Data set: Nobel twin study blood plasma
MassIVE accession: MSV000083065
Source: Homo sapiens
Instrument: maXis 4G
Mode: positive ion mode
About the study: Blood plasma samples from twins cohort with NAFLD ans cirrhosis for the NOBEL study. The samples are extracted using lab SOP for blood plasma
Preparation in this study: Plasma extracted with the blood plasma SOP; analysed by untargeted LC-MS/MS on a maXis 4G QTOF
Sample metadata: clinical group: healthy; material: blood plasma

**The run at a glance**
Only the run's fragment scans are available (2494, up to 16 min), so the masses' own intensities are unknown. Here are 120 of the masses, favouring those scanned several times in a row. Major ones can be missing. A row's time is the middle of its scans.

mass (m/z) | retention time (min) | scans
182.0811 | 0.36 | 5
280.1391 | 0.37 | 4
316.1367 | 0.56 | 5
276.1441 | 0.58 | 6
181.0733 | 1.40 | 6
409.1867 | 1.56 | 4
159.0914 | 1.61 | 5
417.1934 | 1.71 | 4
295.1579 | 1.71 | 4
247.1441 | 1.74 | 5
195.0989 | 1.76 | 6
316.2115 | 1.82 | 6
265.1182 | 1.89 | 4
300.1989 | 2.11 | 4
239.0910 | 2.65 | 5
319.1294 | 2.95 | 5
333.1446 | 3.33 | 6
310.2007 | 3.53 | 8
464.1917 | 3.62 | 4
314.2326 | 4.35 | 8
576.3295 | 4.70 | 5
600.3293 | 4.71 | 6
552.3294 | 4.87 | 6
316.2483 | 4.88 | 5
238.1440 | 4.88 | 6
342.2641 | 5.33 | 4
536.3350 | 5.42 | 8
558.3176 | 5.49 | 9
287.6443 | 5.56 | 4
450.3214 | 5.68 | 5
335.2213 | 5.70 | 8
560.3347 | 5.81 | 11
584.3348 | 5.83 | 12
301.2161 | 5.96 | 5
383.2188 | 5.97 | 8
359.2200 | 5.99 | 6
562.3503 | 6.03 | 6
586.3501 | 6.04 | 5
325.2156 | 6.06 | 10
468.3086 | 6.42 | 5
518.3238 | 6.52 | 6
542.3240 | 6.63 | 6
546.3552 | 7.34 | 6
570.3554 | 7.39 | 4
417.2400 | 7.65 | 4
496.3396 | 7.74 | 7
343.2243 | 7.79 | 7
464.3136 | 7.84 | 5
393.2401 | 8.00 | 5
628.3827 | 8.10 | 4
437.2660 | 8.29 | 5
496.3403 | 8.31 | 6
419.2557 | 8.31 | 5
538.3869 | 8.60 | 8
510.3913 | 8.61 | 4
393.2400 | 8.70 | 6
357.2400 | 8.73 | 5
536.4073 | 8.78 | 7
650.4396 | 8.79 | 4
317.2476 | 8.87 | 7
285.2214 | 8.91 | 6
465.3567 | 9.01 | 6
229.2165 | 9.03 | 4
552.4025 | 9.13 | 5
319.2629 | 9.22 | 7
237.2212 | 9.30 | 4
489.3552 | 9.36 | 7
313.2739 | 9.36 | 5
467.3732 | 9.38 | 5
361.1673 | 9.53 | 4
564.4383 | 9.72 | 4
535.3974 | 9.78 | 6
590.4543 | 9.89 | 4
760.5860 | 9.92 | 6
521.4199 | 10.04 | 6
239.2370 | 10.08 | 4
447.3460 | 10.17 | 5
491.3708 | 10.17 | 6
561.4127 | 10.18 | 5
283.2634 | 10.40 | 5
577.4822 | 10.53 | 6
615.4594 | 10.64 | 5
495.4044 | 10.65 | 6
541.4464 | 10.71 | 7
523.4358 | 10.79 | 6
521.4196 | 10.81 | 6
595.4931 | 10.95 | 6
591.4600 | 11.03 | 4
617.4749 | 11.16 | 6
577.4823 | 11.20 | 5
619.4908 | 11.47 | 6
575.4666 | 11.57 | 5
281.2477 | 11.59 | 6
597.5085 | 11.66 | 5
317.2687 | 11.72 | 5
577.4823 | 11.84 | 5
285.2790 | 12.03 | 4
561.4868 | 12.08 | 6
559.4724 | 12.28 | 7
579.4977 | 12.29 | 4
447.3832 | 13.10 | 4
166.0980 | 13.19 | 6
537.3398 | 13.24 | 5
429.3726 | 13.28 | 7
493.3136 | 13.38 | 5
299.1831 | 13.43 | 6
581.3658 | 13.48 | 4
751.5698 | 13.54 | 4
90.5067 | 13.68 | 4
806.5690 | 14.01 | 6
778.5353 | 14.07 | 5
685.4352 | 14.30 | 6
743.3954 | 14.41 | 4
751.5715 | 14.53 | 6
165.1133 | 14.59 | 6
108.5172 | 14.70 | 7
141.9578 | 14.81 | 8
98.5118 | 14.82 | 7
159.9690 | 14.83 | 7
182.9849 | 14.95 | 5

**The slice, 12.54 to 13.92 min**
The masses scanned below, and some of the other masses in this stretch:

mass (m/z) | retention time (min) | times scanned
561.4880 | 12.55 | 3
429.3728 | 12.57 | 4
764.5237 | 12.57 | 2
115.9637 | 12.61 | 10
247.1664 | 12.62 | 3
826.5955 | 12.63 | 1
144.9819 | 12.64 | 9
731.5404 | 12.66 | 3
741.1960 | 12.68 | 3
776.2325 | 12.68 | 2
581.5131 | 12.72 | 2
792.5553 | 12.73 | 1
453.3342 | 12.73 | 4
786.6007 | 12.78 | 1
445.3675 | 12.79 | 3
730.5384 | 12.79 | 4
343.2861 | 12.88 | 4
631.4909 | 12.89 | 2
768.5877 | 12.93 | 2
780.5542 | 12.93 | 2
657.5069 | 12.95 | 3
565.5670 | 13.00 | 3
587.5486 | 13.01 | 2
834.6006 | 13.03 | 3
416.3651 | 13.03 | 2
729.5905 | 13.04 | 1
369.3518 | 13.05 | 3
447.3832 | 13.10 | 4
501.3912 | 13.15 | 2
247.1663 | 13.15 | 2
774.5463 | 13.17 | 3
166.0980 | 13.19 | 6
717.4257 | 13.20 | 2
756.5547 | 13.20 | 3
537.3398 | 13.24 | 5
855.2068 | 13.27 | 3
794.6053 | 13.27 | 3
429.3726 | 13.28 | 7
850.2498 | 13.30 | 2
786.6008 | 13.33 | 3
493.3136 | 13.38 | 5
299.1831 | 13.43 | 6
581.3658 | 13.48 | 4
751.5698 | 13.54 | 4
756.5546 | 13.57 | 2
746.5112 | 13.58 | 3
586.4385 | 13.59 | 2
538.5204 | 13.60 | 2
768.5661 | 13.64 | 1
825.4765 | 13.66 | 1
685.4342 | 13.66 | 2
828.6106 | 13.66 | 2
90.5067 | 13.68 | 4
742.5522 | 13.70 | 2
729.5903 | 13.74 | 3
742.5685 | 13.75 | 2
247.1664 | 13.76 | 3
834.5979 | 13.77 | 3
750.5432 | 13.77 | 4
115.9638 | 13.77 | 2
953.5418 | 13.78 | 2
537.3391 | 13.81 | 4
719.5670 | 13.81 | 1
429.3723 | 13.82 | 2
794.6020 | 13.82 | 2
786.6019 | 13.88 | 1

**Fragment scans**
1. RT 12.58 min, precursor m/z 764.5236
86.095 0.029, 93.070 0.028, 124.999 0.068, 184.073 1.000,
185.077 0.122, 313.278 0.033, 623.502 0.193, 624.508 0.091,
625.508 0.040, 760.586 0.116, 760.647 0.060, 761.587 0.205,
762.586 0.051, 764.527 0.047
Ion formula C43H75NO8P+; adduct and structure open. Confidence 0.99.
Fragment ions: 764.527 precursor; 623.502 C41H67O4+; 184.073 C5H15NO4P+; 124.999 C2H6O4P+

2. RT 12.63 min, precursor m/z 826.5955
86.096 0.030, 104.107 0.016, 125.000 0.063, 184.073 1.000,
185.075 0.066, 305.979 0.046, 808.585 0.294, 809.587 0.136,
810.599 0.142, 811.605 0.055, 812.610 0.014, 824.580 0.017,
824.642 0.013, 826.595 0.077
Lipid PC 38:4;O (C46H84NO9P, [M+H]+); chains and positions are not fixed. Confidence 0.95.
Fragment ions: 826.595 precursor; 808.585 C46H83NO8P+ (loss of H2O); 184.073 C5H15NO4P+; 125.000 C2H6O4P+

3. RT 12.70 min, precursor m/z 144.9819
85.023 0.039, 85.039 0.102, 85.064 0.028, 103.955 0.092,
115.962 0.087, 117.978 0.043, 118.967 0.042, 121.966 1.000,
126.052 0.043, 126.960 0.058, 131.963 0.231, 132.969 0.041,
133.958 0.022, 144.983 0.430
Likely inorganic or metal-containing ion. Confidence 0.80.

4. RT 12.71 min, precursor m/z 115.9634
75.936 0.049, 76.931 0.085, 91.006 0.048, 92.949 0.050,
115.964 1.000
Likely inorganic or metal-containing ion. Confidence 0.65.

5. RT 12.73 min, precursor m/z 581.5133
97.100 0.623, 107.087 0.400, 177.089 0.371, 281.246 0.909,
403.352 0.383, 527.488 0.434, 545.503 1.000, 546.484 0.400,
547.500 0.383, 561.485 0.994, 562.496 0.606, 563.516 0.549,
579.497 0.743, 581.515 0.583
Best ion formula, uncertain: C36H69O5+.

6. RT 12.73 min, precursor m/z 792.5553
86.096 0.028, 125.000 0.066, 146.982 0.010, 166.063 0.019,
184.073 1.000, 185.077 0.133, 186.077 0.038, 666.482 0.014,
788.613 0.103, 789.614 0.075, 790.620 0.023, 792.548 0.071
Ion formula C45H79NO8P+; adduct and structure open. Confidence 0.97. Likely class: Glycerophospholipids.
Fragment ions: 792.548 precursor; 184.073 C5H15NO4P+; 125.000 C2H6O4P+

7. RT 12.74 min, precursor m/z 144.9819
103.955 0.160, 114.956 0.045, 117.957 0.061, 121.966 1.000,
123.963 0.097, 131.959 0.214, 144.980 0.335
Likely inorganic or metal-containing ion. Confidence 0.80.

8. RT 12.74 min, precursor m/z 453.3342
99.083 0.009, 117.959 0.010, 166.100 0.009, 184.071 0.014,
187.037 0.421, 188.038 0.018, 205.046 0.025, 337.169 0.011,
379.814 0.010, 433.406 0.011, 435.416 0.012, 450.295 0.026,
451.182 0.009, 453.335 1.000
Best ion formula, uncertain: C28H46NaO3+. This ion alone may not settle the call. Confidence 0.58.
Fragment ions: 453.335 precursor; 187.037 C9H8NaO3+

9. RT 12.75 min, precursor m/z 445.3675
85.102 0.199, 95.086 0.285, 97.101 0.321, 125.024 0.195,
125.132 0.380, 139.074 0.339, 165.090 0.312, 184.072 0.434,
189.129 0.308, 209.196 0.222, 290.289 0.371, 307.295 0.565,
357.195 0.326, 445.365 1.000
Low-mass fragments fit 125.132 C9H17+, 97.101 C7H13+. Formula: undetermined. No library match.

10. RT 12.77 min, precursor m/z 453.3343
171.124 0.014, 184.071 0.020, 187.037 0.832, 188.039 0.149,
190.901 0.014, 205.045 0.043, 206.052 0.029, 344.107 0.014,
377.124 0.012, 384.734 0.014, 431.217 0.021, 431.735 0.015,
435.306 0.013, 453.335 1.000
Best ion formula, uncertain: C28H46NaO3+. This ion alone may not settle the call. Confidence 0.50.
Fragment ions: 453.335 precursor; 187.037 C9H8NaO3+

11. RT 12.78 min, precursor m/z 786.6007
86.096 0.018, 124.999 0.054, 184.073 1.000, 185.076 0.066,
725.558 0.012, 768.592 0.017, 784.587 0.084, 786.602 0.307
Lipid: PC 36:2 (C44H84NO8P, [M+H]+).
Fragment ions: 786.602 precursor; 184.073 C5H15NO4P+; 124.999 C2H6O4P+

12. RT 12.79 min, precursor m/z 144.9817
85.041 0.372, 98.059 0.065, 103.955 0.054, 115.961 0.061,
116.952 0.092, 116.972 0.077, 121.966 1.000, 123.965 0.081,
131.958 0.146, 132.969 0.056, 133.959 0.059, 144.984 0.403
Likely inorganic or metal-containing ion. Confidence 0.80.

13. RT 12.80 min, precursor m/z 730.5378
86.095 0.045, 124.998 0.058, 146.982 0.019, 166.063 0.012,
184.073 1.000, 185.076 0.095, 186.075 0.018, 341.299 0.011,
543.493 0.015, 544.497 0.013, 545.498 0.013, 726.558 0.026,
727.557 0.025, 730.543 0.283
[M+H]+ of PC 32:2, C40H76NO8P (rule-based lipid annotation).
Fragment ions: 730.543 precursor; 184.073 C5H15NO4P+; 86.095 C5H12N+

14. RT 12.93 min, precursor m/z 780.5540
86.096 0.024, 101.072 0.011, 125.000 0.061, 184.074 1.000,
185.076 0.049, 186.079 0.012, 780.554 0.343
Fragments are those of a phosphatidylcholine. Mass fits PC 36:5, C44H78NO8P, as [M+H]+.
Fragment ions: 184.074 C5H15NO4P+; 125.000 C2H6O4P+

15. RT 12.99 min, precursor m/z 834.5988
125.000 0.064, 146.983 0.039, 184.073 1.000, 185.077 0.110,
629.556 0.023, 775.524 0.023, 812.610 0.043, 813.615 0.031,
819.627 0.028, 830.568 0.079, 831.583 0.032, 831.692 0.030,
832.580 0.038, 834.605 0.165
Lipid PC 40:6 (C48H84NO8P, [M+H]+); chains and positions are not fixed. Confidence 0.93.
Fragment ions: 834.605 precursor; 184.073 C5H15NO4P+; 125.000 C2H6O4P+

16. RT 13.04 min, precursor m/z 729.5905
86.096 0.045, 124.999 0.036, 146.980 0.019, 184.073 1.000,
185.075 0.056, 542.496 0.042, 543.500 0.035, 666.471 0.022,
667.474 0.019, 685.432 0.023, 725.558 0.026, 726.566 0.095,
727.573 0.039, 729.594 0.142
Level 3: SM 36:2;O2 | C41H81N2O6P | [M+H]+.
Fragment ions: 729.594 precursor; 184.073 C5H15NO4P+; 86.096 C5H12N+

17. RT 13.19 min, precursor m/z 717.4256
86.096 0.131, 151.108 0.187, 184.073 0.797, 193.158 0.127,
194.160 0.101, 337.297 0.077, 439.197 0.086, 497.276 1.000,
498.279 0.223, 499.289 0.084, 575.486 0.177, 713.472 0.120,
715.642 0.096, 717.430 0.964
Low-mass fragments fit 86.096 C5H12N+. Formula: undetermined. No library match.

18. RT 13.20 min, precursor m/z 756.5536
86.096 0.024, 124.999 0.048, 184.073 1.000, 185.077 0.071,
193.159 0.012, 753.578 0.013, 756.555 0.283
phosphatidylcholine; PC 34:3; C42H78NO8P; [M+H]+.
Fragment ions: 756.555 precursor; 184.073 C5H15NO4P+; 124.999 C2H6O4P+

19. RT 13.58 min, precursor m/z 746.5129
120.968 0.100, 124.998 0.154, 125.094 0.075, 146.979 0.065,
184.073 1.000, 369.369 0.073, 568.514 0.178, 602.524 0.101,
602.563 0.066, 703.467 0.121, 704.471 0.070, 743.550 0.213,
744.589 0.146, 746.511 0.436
Best ion formula, uncertain: C43H73NO7P+. A better scan would help confirm this. Confidence 0.72.
Fragment ions: 746.511 precursor; 703.467 C41H68O7P+ (loss of C2H5N); 602.524 C39H70O4+•; 184.073 C5H15NO4P+; 120.968 C2H2O4P+

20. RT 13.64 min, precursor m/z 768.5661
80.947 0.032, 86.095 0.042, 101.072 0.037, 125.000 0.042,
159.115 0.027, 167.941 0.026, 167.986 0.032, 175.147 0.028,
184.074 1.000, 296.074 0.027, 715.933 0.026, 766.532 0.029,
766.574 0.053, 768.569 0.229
Best ion formula, uncertain: C42H79N3O7P+. A better scan would help confirm this. Confidence 0.66.
Fragment ions: 768.569 precursor; 184.074 C5H15NO4P+; 125.000 C2H6O4P+

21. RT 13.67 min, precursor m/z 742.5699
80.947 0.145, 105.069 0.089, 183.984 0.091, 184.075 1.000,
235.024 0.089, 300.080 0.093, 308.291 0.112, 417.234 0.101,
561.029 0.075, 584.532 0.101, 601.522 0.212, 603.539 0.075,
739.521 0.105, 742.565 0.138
Formula: undetermined. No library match.

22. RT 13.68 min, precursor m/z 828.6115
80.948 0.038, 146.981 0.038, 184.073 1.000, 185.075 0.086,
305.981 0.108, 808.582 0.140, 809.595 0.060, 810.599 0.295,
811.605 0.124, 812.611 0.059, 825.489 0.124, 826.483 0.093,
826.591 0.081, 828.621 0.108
A weak lead: PC 38:3;O, C46H86NO9P, [M+H]+. A better scan would help confirm this. Confidence 0.69.
Fragment ions: 811.605 C46H86NO8P+•; 810.599 C46H85NO8P+ (loss of H2O); 184.073 C5H15NO4P+

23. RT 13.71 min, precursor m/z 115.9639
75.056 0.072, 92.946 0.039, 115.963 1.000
Likely inorganic or metal-containing ion. A better scan would help confirm this. Confidence 0.78.

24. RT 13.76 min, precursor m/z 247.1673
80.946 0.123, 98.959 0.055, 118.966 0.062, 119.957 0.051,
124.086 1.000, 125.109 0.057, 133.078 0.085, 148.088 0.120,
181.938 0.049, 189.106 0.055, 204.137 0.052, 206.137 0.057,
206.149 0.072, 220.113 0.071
Best ion formula, uncertain: C12H19N6+. A better scan would help confirm this. Confidence 0.89.
Fragment ions: 124.086 C6H10N3+

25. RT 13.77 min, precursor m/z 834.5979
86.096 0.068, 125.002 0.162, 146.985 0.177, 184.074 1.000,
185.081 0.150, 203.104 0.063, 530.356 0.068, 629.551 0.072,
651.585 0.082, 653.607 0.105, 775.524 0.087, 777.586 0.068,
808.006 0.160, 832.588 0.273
Best ion formula, uncertain: C46H86NNaO8P+. Confidence 0.58.
Fragment ions: 775.524 C43H77NaO8P+ (loss of C3H9N); 653.607 C41H81O5+; 629.551 C41H73O4+; 530.356 C26H54NNaO6P+; 203.104 C11H16NaO2+; 185.081 C9H13O4+; 146.985 C4H4O4P+; 86.096 C5H12N+

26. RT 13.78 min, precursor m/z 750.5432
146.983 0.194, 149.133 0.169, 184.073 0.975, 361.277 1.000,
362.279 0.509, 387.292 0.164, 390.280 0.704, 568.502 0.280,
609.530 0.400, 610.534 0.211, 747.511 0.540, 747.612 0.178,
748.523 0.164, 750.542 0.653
Ion formula C43H77NO7P+; adduct and structure open.

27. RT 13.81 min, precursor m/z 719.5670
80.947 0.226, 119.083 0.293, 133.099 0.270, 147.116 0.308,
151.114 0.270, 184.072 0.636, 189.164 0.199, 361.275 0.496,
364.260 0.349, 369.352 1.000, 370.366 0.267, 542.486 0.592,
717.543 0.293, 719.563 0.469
Low-mass fragments fit 147.116 C11H15+. Formula: undetermined. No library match.

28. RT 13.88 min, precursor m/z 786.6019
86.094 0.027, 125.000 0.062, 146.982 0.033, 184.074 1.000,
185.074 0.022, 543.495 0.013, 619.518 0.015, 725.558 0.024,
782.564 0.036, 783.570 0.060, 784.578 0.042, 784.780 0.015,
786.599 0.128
Ion formula C44H85NO8P+; adduct and structure open. Confidence 1.00. Likely class: Glycerophospholipids.
Fragment ions: 786.599 precursor; 184.074 C5H15NO4P+; 125.000 C2H6O4P+

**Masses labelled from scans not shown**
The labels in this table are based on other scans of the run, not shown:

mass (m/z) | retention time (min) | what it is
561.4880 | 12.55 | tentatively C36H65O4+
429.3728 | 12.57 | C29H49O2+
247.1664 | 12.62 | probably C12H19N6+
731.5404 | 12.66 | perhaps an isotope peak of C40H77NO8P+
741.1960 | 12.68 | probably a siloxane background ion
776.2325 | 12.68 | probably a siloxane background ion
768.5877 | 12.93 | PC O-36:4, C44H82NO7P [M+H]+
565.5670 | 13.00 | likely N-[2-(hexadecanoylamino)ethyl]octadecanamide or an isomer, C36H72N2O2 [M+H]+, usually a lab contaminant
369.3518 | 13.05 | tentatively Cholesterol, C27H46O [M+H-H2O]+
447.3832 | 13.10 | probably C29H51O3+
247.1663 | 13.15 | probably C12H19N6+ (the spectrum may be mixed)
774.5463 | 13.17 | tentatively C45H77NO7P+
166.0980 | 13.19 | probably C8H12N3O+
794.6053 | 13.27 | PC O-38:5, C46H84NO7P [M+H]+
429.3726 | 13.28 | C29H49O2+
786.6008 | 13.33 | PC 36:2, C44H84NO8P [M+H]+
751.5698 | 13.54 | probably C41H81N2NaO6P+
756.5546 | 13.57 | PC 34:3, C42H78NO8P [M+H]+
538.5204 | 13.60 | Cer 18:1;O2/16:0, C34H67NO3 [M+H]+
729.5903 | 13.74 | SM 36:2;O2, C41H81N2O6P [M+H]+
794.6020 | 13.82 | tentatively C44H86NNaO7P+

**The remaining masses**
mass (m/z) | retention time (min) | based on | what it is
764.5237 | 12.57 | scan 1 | C43H75NO8P+
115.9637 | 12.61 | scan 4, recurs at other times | probably an inorganic or metal-containing ion (perhaps background, or a peak's tail)
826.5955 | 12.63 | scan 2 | PC 38:4;O, C46H84NO9P [M+H]+
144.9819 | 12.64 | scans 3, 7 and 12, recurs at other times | probably an inorganic or metal-containing ion (perhaps background, or a peak's tail)
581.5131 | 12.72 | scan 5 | tentatively C36H69O5+
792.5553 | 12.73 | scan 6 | C45H79NO8P+
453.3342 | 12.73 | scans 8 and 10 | tentatively C28H46NaO3+
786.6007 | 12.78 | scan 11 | PC 36:2, C44H84NO8P [M+H]+
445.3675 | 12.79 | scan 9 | no label
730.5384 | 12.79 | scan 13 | PC 32:2, C40H76NO8P [M+H]+
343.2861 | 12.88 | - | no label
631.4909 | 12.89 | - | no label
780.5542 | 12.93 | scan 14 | PC 36:5, C44H78NO8P [M+H]+
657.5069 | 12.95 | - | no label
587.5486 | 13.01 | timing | probably [M+Na]+ of the molecule that gives 565.5670 (likely N-[2-(hexadecanoylamino)ethyl]octadecanamide or an isomer), usually a lab contaminant
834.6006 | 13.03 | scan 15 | PC 40:6, C48H84NO8P [M+H]+
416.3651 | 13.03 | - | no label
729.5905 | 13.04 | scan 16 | SM 36:2;O2, C41H81N2O6P [M+H]+
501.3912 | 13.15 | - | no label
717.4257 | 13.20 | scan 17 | no label
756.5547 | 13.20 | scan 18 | PC 34:3, C42H78NO8P [M+H]+
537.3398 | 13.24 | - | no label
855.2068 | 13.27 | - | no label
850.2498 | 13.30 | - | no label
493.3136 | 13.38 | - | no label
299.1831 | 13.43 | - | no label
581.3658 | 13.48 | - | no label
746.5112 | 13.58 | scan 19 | tentatively C43H73NO7P+
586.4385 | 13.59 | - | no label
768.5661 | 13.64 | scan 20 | tentatively C42H79N3O7P+
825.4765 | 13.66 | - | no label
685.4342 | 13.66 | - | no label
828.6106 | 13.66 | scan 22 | tentatively PC 38:3;O, C46H86NO9P [M+H]+
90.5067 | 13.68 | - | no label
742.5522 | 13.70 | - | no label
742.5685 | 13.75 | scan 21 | no label
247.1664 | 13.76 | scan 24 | tentatively C12H19N6+
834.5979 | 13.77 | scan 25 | tentatively C46H86NNaO8P+
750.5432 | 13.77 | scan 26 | probably C43H77NO7P+
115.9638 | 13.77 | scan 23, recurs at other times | probably an inorganic or metal-containing ion (perhaps background, or a peak's tail)
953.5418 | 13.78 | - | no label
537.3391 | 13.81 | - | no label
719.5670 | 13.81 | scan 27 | no label
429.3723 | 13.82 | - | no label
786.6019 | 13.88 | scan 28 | C44H85NO8P+

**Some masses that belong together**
- At 13.00 min, 2 masses probably come from one molecule, likely N-[2-(hexadecanoylamino)ethyl]octadecanamide or an isomer (C36H72N2O2), usually a lab contaminant: 565.5670 [M+H]+ and 587.5486 [M+Na]+.